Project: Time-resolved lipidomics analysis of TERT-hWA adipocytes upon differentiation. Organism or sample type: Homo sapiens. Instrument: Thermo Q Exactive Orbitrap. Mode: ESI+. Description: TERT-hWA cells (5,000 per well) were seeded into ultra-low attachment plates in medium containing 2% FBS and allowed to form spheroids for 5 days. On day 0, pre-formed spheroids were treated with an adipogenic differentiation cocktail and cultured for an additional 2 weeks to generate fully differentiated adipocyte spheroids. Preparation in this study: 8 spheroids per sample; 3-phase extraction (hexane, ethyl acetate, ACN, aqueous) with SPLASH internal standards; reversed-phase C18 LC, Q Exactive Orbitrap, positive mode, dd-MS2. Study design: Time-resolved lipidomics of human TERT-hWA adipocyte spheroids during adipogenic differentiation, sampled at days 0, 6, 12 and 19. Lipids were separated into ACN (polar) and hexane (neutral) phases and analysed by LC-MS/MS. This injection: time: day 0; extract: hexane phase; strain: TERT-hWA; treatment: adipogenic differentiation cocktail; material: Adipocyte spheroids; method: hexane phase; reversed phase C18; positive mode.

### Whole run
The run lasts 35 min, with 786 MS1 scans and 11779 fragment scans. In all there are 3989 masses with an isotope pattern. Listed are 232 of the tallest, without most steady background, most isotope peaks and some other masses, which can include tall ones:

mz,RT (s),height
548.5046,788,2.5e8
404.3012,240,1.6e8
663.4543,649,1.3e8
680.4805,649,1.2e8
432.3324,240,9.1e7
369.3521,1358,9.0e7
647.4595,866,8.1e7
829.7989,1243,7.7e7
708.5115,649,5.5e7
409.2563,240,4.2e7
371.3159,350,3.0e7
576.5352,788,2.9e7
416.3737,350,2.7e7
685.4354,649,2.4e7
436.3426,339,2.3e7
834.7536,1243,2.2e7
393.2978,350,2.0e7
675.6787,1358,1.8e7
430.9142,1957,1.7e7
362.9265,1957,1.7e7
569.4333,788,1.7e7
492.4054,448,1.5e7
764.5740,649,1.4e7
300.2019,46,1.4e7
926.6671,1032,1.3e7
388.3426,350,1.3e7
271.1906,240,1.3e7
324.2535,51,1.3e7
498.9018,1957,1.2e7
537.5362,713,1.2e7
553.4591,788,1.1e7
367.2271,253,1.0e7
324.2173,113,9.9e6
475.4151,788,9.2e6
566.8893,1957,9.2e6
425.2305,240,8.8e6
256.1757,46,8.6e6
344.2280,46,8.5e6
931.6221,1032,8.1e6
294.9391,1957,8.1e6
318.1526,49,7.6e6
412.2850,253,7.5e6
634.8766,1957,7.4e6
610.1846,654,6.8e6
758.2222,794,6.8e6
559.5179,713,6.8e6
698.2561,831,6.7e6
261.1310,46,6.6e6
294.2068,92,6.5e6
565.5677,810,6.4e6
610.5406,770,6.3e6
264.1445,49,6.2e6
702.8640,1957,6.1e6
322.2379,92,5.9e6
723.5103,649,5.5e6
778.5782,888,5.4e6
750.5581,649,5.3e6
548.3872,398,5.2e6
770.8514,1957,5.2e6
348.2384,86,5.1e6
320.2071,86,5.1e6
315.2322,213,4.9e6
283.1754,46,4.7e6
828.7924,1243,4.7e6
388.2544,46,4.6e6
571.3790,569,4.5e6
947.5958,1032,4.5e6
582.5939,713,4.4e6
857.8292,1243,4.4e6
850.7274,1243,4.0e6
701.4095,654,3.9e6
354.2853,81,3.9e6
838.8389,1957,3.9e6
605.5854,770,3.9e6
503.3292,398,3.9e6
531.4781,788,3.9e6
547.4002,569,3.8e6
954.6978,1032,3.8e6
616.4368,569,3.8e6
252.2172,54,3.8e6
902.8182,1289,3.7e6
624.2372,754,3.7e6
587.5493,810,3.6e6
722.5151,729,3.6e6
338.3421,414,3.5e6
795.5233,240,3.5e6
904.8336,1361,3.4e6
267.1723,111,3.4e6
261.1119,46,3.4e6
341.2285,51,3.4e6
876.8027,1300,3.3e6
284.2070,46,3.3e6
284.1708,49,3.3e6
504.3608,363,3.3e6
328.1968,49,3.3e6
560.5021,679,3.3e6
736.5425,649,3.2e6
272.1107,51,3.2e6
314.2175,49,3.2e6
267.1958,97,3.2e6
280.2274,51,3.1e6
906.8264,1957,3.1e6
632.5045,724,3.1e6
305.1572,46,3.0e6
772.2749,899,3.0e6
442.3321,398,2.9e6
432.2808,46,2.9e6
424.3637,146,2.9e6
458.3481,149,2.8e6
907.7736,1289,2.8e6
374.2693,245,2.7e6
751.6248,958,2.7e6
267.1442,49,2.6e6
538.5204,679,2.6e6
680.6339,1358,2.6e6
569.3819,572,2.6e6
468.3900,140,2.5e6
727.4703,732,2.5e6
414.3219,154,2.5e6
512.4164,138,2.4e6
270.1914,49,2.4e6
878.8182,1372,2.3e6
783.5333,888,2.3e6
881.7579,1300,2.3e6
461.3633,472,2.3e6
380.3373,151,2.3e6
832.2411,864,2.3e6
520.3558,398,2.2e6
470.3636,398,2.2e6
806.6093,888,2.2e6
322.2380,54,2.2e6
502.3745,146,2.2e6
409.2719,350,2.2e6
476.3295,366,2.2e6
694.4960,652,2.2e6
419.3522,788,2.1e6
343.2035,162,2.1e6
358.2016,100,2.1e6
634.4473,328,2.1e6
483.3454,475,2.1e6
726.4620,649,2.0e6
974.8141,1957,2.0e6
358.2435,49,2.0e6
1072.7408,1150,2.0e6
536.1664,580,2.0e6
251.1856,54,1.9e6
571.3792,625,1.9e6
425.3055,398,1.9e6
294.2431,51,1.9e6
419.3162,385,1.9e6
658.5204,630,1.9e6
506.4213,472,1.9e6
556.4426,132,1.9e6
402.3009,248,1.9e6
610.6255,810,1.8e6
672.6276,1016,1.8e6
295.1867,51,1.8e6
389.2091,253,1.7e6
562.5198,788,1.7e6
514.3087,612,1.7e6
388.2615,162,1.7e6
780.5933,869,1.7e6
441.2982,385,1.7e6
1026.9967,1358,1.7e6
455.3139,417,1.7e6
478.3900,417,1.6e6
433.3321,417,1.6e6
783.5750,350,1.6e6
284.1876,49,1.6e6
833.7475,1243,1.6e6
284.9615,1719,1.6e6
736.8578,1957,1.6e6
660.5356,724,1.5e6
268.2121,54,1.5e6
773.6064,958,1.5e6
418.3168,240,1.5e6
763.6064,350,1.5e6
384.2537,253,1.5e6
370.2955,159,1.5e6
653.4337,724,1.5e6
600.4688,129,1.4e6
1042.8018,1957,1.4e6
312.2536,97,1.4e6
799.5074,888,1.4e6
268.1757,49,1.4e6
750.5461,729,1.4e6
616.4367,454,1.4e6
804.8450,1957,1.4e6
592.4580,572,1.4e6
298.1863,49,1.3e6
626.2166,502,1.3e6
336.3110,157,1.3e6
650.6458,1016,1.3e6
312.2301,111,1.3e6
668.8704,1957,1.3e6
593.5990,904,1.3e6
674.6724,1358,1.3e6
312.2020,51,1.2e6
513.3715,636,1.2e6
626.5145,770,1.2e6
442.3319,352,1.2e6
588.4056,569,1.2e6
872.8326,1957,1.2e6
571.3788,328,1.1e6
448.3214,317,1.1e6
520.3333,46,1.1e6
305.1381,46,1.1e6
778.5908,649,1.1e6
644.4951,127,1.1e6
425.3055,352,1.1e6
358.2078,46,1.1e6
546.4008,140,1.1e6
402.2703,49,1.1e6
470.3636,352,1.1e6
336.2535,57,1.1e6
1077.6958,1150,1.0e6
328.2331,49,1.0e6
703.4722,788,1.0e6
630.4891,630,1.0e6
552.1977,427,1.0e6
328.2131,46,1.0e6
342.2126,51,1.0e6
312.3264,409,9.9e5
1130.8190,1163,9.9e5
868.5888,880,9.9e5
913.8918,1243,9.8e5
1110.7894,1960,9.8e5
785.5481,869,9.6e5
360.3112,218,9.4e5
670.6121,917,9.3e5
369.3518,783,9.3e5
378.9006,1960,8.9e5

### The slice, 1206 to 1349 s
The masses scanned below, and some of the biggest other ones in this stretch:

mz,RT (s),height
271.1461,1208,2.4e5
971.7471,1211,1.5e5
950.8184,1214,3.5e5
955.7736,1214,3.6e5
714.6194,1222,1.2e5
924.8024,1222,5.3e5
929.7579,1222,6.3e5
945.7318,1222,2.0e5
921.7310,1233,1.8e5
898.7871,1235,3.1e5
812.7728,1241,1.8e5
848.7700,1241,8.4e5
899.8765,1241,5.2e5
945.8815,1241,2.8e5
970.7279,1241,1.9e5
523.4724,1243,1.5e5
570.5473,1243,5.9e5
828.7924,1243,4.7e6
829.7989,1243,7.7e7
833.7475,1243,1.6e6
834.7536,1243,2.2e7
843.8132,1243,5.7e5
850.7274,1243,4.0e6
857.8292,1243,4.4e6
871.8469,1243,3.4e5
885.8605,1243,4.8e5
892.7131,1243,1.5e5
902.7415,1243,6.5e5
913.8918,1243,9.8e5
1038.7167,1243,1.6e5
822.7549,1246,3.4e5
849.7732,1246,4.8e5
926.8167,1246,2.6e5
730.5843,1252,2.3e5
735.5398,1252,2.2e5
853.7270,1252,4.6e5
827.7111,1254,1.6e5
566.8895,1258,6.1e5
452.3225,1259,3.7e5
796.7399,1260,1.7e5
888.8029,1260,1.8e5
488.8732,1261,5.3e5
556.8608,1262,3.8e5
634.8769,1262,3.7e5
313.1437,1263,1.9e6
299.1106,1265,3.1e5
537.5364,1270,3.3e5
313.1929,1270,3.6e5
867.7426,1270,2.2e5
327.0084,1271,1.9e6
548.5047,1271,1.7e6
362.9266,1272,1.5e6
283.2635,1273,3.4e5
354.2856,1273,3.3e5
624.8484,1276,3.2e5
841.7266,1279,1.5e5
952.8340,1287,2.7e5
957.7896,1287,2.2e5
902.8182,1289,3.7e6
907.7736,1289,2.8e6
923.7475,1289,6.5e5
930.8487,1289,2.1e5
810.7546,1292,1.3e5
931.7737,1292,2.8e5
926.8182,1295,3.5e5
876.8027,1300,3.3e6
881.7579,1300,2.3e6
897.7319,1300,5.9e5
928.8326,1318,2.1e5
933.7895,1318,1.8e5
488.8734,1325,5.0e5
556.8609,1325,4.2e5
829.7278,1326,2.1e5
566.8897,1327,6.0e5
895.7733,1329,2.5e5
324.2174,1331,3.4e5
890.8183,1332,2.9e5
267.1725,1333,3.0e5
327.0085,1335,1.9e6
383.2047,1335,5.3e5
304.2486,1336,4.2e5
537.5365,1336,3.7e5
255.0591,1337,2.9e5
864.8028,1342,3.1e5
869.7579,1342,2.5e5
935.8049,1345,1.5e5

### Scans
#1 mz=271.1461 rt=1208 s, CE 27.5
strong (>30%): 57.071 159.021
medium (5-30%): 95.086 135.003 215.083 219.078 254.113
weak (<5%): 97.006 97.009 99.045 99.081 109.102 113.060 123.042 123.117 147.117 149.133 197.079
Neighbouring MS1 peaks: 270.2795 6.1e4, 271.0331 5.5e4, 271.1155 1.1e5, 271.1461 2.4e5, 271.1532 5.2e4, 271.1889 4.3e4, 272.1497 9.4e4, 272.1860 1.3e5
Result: Small ions: 95.086 C7H11+. The spectrum may be mixed.

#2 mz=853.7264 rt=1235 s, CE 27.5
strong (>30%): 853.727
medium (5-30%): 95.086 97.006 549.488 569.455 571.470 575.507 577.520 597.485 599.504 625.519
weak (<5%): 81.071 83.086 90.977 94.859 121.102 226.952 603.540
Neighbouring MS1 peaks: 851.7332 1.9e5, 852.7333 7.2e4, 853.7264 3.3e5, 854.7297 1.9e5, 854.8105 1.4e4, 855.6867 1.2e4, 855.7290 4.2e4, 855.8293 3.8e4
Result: Best ion formula, uncertain: C53H98NaO6+.
Peaks: 81.071 C6H9+; 83.086 C6H11+; 95.086 C7H11+; 121.102 C9H13+; 569.455 C35H62NaO4+; 571.470 C35H64NaO4+; 577.520 C37H69O4+; 625.519 C39H70NaO4+; 853.727 C53H98NaO6+ (precursor)

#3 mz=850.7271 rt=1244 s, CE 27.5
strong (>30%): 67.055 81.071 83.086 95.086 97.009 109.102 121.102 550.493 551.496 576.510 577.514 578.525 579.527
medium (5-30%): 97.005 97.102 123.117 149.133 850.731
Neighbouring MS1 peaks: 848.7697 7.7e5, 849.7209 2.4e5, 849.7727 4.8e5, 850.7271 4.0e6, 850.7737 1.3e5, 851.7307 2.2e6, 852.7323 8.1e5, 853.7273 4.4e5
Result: Small ions: 149.133 C11H17+, 123.117 C9H15+, 121.102 C9H13+, 109.102 C8H13+, 97.102 C7H13+, 95.086 C7H11+.

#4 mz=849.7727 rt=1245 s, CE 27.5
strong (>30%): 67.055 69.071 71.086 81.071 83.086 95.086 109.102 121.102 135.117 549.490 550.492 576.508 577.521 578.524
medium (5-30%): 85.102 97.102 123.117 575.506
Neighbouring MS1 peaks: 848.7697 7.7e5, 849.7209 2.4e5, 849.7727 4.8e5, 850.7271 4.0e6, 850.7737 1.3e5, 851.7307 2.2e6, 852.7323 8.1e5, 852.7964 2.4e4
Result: Ion formula C53H102NO6+; adduct and structure open. Likely class: Glycerolipids. The selected precursor is its M+1 isotope peak.

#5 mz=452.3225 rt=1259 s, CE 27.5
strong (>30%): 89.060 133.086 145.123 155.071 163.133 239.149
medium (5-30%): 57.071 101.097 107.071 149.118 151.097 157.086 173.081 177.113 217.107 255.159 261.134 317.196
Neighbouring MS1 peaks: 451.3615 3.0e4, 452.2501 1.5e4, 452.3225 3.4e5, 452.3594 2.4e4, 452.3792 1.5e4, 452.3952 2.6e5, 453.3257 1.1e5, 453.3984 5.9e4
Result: [M+NH4]+ of C22H42O8, probably Bis[2-(2-butoxyethoxy)ethyl] hexandioate, CCCCOCCOCCOC(=O)CCCCC(=O)OCCOCCOCCCC.
Chance of each structure for C22H42O8 [M+NH4]+: Bis[2-(2-butoxyethoxy)ethyl] hexandioate, CCCCOCCOCCOC(=O)CCCCC(=O)OCCOCCOCCCC (0.72); something else (0.28)
Peaks: 57.071 C4H9+ (*CCCC); 89.060 C4H9O2+; 101.097 C6H13O+ (*CCOCCCC); 107.071 C4H11O3+; 133.086 C6H13O3+; 145.123 C8H17O2+ (*CCOCCOCCCC); 149.118 C7H17O3+; 151.097 C6H15O4+; 155.071 C8H11O3+; 157.086 C8H13O3+; 163.133 C8H19O3+ (*OCCOCCOCCCC); 173.081 C8H13O4+; 177.113 C8H17O4+; 217.107 C10H17O5+; 239.149 C10H23O6+

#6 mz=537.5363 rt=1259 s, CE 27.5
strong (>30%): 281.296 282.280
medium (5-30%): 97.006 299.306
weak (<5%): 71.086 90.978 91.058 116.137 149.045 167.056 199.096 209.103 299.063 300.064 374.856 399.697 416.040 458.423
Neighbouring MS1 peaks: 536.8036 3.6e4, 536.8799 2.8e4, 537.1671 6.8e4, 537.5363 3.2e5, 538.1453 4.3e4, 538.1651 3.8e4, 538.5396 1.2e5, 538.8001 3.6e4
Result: [M+H]+ of C34H68N2O2; probably N-[2-(hexadecanoylamino)ethyl]hexadecanamide, CCCCCCCCCCCCCCCC(=O)NCCNC(=O)CCCCCCCCCCCCCCC or a near isomer. Likely class: Fatty Acyls.
Peaks: 281.296 C18H37N2+; 282.280 C18H36NO+; 299.306 C18H39N2O+

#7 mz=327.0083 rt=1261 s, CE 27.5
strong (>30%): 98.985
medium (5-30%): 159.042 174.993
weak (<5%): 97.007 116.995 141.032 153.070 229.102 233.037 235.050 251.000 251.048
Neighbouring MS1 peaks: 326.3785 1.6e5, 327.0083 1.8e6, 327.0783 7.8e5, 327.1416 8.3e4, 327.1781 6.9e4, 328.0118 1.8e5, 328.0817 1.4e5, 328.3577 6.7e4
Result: Best ion formula, uncertain: C9H19Cl3O4P+.

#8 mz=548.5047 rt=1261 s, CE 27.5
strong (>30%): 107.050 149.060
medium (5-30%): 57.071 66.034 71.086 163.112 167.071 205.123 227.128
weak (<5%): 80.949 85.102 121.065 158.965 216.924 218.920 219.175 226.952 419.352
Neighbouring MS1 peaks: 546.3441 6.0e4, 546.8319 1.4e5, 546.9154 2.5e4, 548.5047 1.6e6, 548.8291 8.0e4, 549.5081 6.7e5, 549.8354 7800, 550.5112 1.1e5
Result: [M+NH4]+ of C35H62O3; probably Irganox 1076, CCCCCCCCCCCCCCCCCCOC(=O)CCc1cc(C(C)(C)C)c(O)c(C(C)(C)C)c1 or a near isomer. Likely class: Fatty Acyls.
Peaks: 57.071 C4H9+; 71.086 C5H11+; 85.102 C6H13+; 107.050 C7H7O+; 149.060 C9H9O2+; 163.112 C11H15O+; 167.071 C9H11O3+; 205.123 C13H17O2+

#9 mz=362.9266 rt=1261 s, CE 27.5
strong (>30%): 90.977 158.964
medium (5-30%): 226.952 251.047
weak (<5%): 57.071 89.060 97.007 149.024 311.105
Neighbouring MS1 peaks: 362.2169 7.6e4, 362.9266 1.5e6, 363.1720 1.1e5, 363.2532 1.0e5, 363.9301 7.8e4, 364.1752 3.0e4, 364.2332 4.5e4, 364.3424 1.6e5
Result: Likely salt cluster ion.

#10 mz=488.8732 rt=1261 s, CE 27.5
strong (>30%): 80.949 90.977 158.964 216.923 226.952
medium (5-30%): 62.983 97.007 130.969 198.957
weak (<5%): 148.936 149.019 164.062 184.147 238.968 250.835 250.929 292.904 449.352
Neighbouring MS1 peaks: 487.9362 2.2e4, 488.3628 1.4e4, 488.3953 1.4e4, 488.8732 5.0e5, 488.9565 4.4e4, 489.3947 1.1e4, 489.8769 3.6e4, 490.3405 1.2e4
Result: Likely inorganic or metal-containing ion.

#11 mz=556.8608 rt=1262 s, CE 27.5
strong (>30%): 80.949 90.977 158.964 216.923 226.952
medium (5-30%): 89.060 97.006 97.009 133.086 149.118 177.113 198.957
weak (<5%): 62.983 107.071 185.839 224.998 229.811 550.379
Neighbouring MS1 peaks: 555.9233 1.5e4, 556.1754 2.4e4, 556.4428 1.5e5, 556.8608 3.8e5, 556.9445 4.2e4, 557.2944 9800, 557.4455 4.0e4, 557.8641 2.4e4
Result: Likely inorganic or metal-containing ion.

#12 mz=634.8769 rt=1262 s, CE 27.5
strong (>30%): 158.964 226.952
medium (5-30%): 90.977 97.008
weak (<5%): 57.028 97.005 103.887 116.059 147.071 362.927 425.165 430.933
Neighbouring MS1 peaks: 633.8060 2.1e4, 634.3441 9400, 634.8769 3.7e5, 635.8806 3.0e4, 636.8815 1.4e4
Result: Likely salt cluster ion.

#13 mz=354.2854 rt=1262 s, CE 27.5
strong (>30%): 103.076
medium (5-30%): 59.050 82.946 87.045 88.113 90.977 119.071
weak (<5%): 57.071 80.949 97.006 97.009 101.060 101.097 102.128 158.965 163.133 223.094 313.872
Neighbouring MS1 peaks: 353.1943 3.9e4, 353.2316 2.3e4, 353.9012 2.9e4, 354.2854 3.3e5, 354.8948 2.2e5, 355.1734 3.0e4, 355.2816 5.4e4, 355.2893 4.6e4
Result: [M+NH4]+ of C17H36O6; best candidate, uncertain: CCCCOCCOCCOCOCCOCCOCCCC.
Chance of each structure for C17H36O6 [M+NH4]+: CCCCOCCOCCOCOCCOCCOCCCC (0.61); something else (0.39)
Peaks: 59.050 C3H7O+; 87.045 C4H7O2+; 101.097 C6H13O+; 103.076 C5H11O2+; 119.071 C5H11O3+

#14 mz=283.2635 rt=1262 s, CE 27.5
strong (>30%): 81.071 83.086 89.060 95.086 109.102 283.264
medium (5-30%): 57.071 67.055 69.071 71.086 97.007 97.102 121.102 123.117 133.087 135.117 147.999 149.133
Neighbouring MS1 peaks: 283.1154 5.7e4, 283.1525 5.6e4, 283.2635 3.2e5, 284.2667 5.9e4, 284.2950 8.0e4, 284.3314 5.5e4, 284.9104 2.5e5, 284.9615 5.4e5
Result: Likely formula C18H34O2 ([M+H]+, ion C18H35O2+).
Peaks: 57.071 C4H9+; 67.055 C5H7+; 69.071 C5H9+; 71.086 C5H11+; 81.071 C6H9+; 83.086 C6H11+; 95.086 C7H11+; 97.102 C7H13+; 109.102 C8H13+; 121.102 C9H13+; 123.117 C9H15+; 135.117 C10H15+; 149.133 C11H17+; 283.264 C18H35O2+ (precursor)

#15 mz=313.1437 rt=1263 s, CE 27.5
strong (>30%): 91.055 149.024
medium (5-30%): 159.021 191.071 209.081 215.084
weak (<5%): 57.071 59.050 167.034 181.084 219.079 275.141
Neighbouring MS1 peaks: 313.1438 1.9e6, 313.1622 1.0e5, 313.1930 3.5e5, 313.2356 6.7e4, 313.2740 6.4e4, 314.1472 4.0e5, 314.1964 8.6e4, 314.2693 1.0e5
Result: [M+H]+ of C19H20O4; probably Benzyl butyl phthalate, CCCCOC(=O)c1ccccc1C(=O)OCc1ccccc1 or a near isomer. Likely class: Benzene and substituted derivatives.
Peaks: 91.055 C7H7+; 149.024 C8H5O3+; 191.071 C11H11O3+; 209.081 C11H13O4+

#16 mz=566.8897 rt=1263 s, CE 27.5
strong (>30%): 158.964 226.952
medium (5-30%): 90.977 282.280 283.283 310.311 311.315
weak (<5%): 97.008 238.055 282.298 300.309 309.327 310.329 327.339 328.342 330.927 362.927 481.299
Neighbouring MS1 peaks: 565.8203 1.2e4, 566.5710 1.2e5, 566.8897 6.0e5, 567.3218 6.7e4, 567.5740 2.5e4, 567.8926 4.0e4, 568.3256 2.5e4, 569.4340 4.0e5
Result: Likely salt cluster ion.

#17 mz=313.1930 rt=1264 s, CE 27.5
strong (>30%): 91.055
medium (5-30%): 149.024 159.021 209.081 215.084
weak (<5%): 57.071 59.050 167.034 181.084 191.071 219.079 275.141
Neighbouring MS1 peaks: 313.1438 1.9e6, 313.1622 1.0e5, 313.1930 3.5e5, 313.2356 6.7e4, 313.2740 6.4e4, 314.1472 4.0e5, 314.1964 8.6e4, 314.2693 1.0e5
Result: Tentative formulas, best first: C17H30O3P+, score 0.26. Small ions: 91.055 C7H7+. Commonly read as 91.055 (benzyl or tropylium), though other structures fit. The spectrum may be mixed.

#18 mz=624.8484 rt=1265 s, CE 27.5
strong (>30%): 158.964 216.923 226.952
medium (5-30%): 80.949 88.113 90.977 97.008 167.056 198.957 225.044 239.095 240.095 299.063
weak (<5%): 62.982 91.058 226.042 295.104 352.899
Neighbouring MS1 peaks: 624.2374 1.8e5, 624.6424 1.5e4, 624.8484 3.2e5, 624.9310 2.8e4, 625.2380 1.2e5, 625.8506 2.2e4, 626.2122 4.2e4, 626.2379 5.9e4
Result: Likely inorganic or metal-containing ion.

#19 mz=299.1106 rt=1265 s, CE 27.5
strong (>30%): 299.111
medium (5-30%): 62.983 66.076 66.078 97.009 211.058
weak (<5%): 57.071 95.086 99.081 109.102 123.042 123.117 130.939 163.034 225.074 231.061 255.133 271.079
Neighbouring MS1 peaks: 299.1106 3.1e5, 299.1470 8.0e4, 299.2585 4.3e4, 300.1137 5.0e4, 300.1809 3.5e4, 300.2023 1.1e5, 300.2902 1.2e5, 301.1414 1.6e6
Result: Likely formula C12H20O7 ([M+Na]+, ion C12H20NaO7+).

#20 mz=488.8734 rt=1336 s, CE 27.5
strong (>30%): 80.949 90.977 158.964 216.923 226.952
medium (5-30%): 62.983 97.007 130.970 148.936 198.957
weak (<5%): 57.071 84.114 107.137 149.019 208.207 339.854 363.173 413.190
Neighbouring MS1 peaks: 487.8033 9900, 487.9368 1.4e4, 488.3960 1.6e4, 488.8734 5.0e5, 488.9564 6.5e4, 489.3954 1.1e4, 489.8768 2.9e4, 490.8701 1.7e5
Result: Likely inorganic or metal-containing ion.

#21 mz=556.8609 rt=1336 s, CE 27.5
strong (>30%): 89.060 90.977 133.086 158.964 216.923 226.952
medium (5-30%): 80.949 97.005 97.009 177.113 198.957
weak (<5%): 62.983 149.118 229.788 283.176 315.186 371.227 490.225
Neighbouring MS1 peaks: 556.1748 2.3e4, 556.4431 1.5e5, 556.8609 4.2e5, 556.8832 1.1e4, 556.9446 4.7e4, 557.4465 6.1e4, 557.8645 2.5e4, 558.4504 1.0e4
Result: Likely inorganic or metal-containing ion.

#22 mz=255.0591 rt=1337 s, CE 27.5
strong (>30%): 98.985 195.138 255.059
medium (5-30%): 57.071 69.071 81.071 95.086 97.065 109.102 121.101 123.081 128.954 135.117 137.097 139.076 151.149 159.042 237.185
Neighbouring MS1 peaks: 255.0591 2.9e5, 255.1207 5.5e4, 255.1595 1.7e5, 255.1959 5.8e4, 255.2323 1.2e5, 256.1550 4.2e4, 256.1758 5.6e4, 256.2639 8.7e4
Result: Unknown. The spectrum may be mixed.

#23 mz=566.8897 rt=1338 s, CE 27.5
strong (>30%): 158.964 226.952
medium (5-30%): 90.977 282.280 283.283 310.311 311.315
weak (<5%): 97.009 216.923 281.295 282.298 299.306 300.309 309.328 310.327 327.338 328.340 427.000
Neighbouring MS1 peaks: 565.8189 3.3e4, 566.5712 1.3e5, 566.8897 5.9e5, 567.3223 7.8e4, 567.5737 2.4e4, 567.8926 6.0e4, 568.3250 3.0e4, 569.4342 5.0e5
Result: Likely salt cluster ion.

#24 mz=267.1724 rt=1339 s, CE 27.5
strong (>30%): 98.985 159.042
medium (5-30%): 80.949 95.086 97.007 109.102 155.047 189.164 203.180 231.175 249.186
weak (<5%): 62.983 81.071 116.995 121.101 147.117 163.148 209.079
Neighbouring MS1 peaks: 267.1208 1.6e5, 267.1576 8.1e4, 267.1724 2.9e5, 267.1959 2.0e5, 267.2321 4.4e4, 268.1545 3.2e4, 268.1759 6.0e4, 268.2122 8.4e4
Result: [M+H]+ of C12H27O4P; best candidate, uncertain: Tributyl phosphate, CCCCOP(=O)(OCCCC)OCCCC. Likely class: Organic phosphoric acids and derivatives. This scan alone may not settle the call. The spectrum may be mixed.
Chance of each structure for C12H27O4P [M+H]+: Tributyl phosphate, CCCCOP(=O)(OCCCC)OCCCC (0.55); Triisobutyl phosphate, CC(C)COP(=O)(OCC(C)C)OCC(C)C (0.05); something else (0.40)
Peaks: 95.086 C7H11+; 98.985 H4O4P+; 109.102 C8H13+; 155.047 C4H12O4P+; 163.148 C12H19+

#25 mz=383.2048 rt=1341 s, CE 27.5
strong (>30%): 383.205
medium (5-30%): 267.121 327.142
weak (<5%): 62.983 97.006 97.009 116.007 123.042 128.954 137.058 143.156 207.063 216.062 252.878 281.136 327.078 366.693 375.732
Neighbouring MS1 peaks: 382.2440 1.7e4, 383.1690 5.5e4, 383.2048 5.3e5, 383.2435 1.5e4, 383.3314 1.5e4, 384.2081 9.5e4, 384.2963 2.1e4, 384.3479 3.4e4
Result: [M+Na]+ of C18H32O7, probably Tributyl citrate, CCCCOC(=O)CC(O)(CC(=O)OCCCC)C(=O)OCCCC. Likely class: Carboxylic acids and derivatives.
Chance of each structure for C18H32O7 [M+Na]+: Tributyl citrate, CCCCOC(=O)CC(O)(CC(=O)OCCCC)C(=O)OCCCC (0.83); tris(2-methylpropyl) 2-hydroxypropane-1,2,3-tricarboxylate, CC(C)COC(=O)CC(O)(CC(=O)OCC(C)C)C(=O)OCC(C)C (0.05); something else (0.12)
Peaks: 123.042 C5H8NaO2+; 137.058 C6H10NaO2+; 207.063 C9H12NaO4+; 267.121 C12H20NaO5+; 281.136 C13H22NaO5+; 327.142 C14H24NaO7+ (loss of C4H8); 383.205 C18H32NaO7+ (precursor)

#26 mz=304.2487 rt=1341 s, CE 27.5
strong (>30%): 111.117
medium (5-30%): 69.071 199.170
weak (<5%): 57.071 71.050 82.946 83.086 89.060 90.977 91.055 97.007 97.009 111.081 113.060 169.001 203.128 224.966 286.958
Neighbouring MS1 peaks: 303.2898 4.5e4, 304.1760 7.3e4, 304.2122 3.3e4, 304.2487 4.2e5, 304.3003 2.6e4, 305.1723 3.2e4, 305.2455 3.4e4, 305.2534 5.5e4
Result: [M+NH4]+ of C16H30O4, probably 2,2,4-Trimethyl-1,3-pentadienol diisobutyrate, CC(C)C(=O)OCC(C)(C)C(OC(=O)C(C)C)C(C)C. Likely class: Carboxylic acids and derivatives.
Chance of each structure for C16H30O4 [M+NH4]+: 2,2,4-Trimethyl-1,3-pentadienol diisobutyrate, CC(C)C(=O)OCC(C)(C)C(OC(=O)C(C)C)C(C)C (0.88); (3-butanoyloxy-2,2,4-trimethylpentyl) butanoate, CCCC(=O)OCC(C)(C)C(OC(=O)CCC)C(C)C (0.04); something else (0.08)
Peaks: 69.071 C5H9+; 111.117 C8H15+; 199.170 C12H23O2+

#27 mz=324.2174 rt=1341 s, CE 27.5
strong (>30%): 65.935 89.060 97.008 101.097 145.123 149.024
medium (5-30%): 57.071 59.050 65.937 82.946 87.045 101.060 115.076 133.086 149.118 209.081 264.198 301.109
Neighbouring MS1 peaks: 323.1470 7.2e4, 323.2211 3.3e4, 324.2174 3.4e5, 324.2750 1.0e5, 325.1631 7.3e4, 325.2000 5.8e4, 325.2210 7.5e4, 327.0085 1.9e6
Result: Best ion formula, uncertain: C18H30NO4+.
Peaks: 57.071 C4H9+; 59.050 C3H7O+; 87.045 C4H7O2+; 101.060 C5H9O2+; 101.097 C6H13O+; 115.076 C6H11O2+; 145.123 C8H17O2+; 149.024 C8H5O3+; 149.118 C7H17O3+; 209.081 C11H13O4+

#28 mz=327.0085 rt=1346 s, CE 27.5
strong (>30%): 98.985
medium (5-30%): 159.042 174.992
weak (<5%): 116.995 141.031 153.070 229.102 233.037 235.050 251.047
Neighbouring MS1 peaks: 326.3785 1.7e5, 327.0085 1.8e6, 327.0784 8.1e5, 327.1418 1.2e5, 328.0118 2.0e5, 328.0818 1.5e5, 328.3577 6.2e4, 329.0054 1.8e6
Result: Best ion formula, uncertain: C9H19Cl3O4P+.

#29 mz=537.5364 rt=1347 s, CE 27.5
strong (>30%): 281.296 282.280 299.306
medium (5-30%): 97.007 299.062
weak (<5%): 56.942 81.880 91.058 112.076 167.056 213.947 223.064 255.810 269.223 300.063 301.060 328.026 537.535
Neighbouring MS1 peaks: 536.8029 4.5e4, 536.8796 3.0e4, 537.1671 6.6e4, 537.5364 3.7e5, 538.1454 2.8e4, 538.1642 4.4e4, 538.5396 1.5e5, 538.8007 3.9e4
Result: [M+H]+ of C34H68N2O2; probably N-[2-(hexadecanoylamino)ethyl]hexadecanamide, CCCCCCCCCCCCCCCC(=O)NCCNC(=O)CCCCCCCCCCCCCCC or a near isomer. Likely class: Fatty Acyls.
Peaks: 281.296 C18H37N2+; 282.280 C18H36NO+; 299.306 C18H39N2O+; 537.535 C34H69N2O2+ (precursor)

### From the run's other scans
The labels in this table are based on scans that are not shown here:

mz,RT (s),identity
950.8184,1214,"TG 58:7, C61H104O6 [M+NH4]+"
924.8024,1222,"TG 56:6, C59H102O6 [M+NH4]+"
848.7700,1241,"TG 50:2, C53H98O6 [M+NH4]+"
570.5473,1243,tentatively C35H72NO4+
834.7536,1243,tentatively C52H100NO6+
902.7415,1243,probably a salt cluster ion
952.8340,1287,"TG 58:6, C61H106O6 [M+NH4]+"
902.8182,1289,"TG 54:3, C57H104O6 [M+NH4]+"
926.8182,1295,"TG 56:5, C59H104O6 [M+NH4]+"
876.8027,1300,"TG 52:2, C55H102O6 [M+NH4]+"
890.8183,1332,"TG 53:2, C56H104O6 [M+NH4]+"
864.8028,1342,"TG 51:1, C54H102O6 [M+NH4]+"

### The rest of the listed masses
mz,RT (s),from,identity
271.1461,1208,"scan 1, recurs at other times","unlabelled (perhaps background, or a peak's tail)"
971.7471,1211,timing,probably [M+K]+ of the molecule that gives 950.8184 (TG 58:7)
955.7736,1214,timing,probably [M+Na]+ of the molecule that gives 950.8184 (TG 58:7)
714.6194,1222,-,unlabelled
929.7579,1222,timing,probably [M+Na]+ of the molecule that gives 924.8024 (TG 56:6)
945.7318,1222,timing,probably [M+K]+ of the molecule that gives 924.8024 (TG 56:6)
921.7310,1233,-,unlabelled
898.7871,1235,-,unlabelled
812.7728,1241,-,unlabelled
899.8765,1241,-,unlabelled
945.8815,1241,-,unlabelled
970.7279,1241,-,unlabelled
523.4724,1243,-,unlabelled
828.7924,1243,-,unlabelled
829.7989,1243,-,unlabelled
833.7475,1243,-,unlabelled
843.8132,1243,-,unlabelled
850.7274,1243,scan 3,unlabelled
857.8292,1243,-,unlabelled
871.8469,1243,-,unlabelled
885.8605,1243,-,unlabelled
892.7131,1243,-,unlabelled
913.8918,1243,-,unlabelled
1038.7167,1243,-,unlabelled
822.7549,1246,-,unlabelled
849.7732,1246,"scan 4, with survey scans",probably an isotope peak of 848.7700
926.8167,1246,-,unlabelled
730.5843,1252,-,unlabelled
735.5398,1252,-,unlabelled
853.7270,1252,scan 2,tentatively C53H98NaO6+
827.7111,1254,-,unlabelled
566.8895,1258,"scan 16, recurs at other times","probably a salt cluster ion (perhaps background, or a peak's tail)"
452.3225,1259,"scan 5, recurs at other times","likely Bis[2-(2-butoxyethoxy)ethyl] hexandioate, C22H42O8 [M+NH4]+, usually a lab contaminant (perhaps background, or a peak's tail)"
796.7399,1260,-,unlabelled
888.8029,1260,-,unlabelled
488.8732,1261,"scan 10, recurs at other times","probably an inorganic or metal-containing ion (perhaps background, or a peak's tail)"
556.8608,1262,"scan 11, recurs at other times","probably an inorganic or metal-containing ion (perhaps background, or a peak's tail)"
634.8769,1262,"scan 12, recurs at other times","probably a salt cluster ion (perhaps background, or a peak's tail)"
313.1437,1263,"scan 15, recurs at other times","likely Benzyl butyl phthalate or an isomer, C19H20O4 [M+H]+, usually a lab contaminant (perhaps background, or a peak's tail)"
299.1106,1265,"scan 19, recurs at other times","probably C12H20O7 [M+Na]+ (perhaps background, or a peak's tail)"
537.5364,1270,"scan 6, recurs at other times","likely N-[2-(hexadecanoylamino)ethyl]hexadecanamide or an isomer, C34H68N2O2 [M+H]+, usually a lab contaminant (perhaps background, or a peak's tail)"
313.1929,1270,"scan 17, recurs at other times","unlabelled (perhaps background, or a peak's tail)"
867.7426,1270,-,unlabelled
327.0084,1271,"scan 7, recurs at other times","tentatively C9H19Cl3O4P+ (perhaps background, or a peak's tail)"
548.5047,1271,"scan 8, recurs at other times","likely Irganox 1076 or an isomer, C35H62O3 [M+NH4]+, usually a lab contaminant (perhaps background, or a peak's tail)"
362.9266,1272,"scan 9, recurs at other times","probably a salt cluster ion (perhaps background, or a peak's tail)"
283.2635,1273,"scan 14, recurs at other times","probably C18H34O2 [M+H]+ (perhaps background, or a peak's tail)"
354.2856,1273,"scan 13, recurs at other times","tentatively CCCCOCCOCCOCOCCOCCOCCCC, C17H36O6 [M+NH4]+, usually a lab contaminant (perhaps background, or a peak's tail)"
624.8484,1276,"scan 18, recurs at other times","probably an inorganic or metal-containing ion (perhaps background, or a peak's tail)"
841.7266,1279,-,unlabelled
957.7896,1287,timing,probably [M+Na]+ of the molecule that gives 952.8340 (TG 58:6)
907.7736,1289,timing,probably [M+Na]+ of the molecule that gives 902.8182 (TG 54:3)
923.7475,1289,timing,probably [M+K]+ of the molecule that gives 902.8182 (TG 54:3)
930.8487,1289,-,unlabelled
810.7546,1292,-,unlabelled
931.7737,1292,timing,probably [M+Na]+ of the molecule that gives 926.8182 (TG 56:5)
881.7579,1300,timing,probably [M+Na]+ of the molecule that gives 876.8027 (TG 52:2)
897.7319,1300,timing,probably [M+K]+ of the molecule that gives 876.8027 (TG 52:2)
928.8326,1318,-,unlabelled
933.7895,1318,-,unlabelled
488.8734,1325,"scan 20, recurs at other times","probably an inorganic or metal-containing ion (perhaps background, or a peak's tail)"
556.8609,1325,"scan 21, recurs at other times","probably an inorganic or metal-containing ion (perhaps background, or a peak's tail)"
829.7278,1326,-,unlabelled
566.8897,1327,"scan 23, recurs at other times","probably a salt cluster ion (perhaps background, or a peak's tail)"
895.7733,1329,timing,probably [M+Na]+ of the molecule that gives 890.8183 (TG 53:2)
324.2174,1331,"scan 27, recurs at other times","tentatively C18H30NO4+ (perhaps background, or a peak's tail)"
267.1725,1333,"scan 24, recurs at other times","tentatively Tributyl phosphate, C12H27O4P [M+H]+ (the spectrum may be mixed), usually a lab contaminant (perhaps background, or a peak's tail)"
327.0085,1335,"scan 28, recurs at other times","tentatively C9H19Cl3O4P+ (perhaps background, or a peak's tail)"
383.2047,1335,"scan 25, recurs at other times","likely Tributyl citrate, C18H32O7 [M+Na]+, usually a lab contaminant (perhaps background, or a peak's tail)"
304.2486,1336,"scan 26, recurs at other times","likely 2,2,4-Trimethyl-1,3-pentadienol diisobutyrate, C16H30O4 [M+NH4]+, usually a lab contaminant (perhaps background, or a peak's tail)"
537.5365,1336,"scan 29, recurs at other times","likely N-[2-(hexadecanoylamino)ethyl]hexadecanamide or an isomer, C34H68N2O2 [M+H]+, usually a lab contaminant (perhaps background, or a peak's tail)"
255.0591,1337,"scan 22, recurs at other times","unlabelled (perhaps background, or a peak's tail)"
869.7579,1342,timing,probably [M+Na]+ of the molecule that gives 864.8028 (TG 51:1)
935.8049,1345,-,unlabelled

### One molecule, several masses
- At 1214 s, 3 masses probably come from one molecule, TG 58:7 (C61H104O6): 950.8184 [M+NH4]+, 955.7736 [M+Na]+ and 971.7471 [M+K]+.
- At 1222 s, 3 masses probably come from one molecule, TG 56:6 (C59H102O6): 924.8024 [M+NH4]+, 929.7579 [M+Na]+ and 945.7318 [M+K]+.
- At 1287 s, 2 masses probably come from one molecule, TG 58:6 (C61H106O6): 952.8340 [M+NH4]+ and 957.7896 [M+Na]+.
- At 1289 s, 3 masses probably come from one molecule, TG 54:3 (C57H104O6): 902.8182 [M+NH4]+, 907.7736 [M+Na]+ and 923.7475 [M+K]+.
- At 1295 s, 2 masses probably come from one molecule, TG 56:5 (C59H104O6): 926.8182 [M+NH4]+ and 931.7737 [M+Na]+.
- At 1300 s, 3 masses probably come from one molecule, TG 52:2 (C55H102O6): 876.8027 [M+NH4]+, 881.7579 [M+Na]+ and 897.7319 [M+K]+.
- At 1332 s, 2 masses probably come from one molecule, TG 53:2 (C56H104O6): 890.8183 [M+NH4]+ and 895.7733 [M+Na]+.
- At 1342 s, 2 masses probably come from one molecule, TG 51:1 (C54H102O6): 864.8028 [M+NH4]+ and 869.7579 [M+Na]+.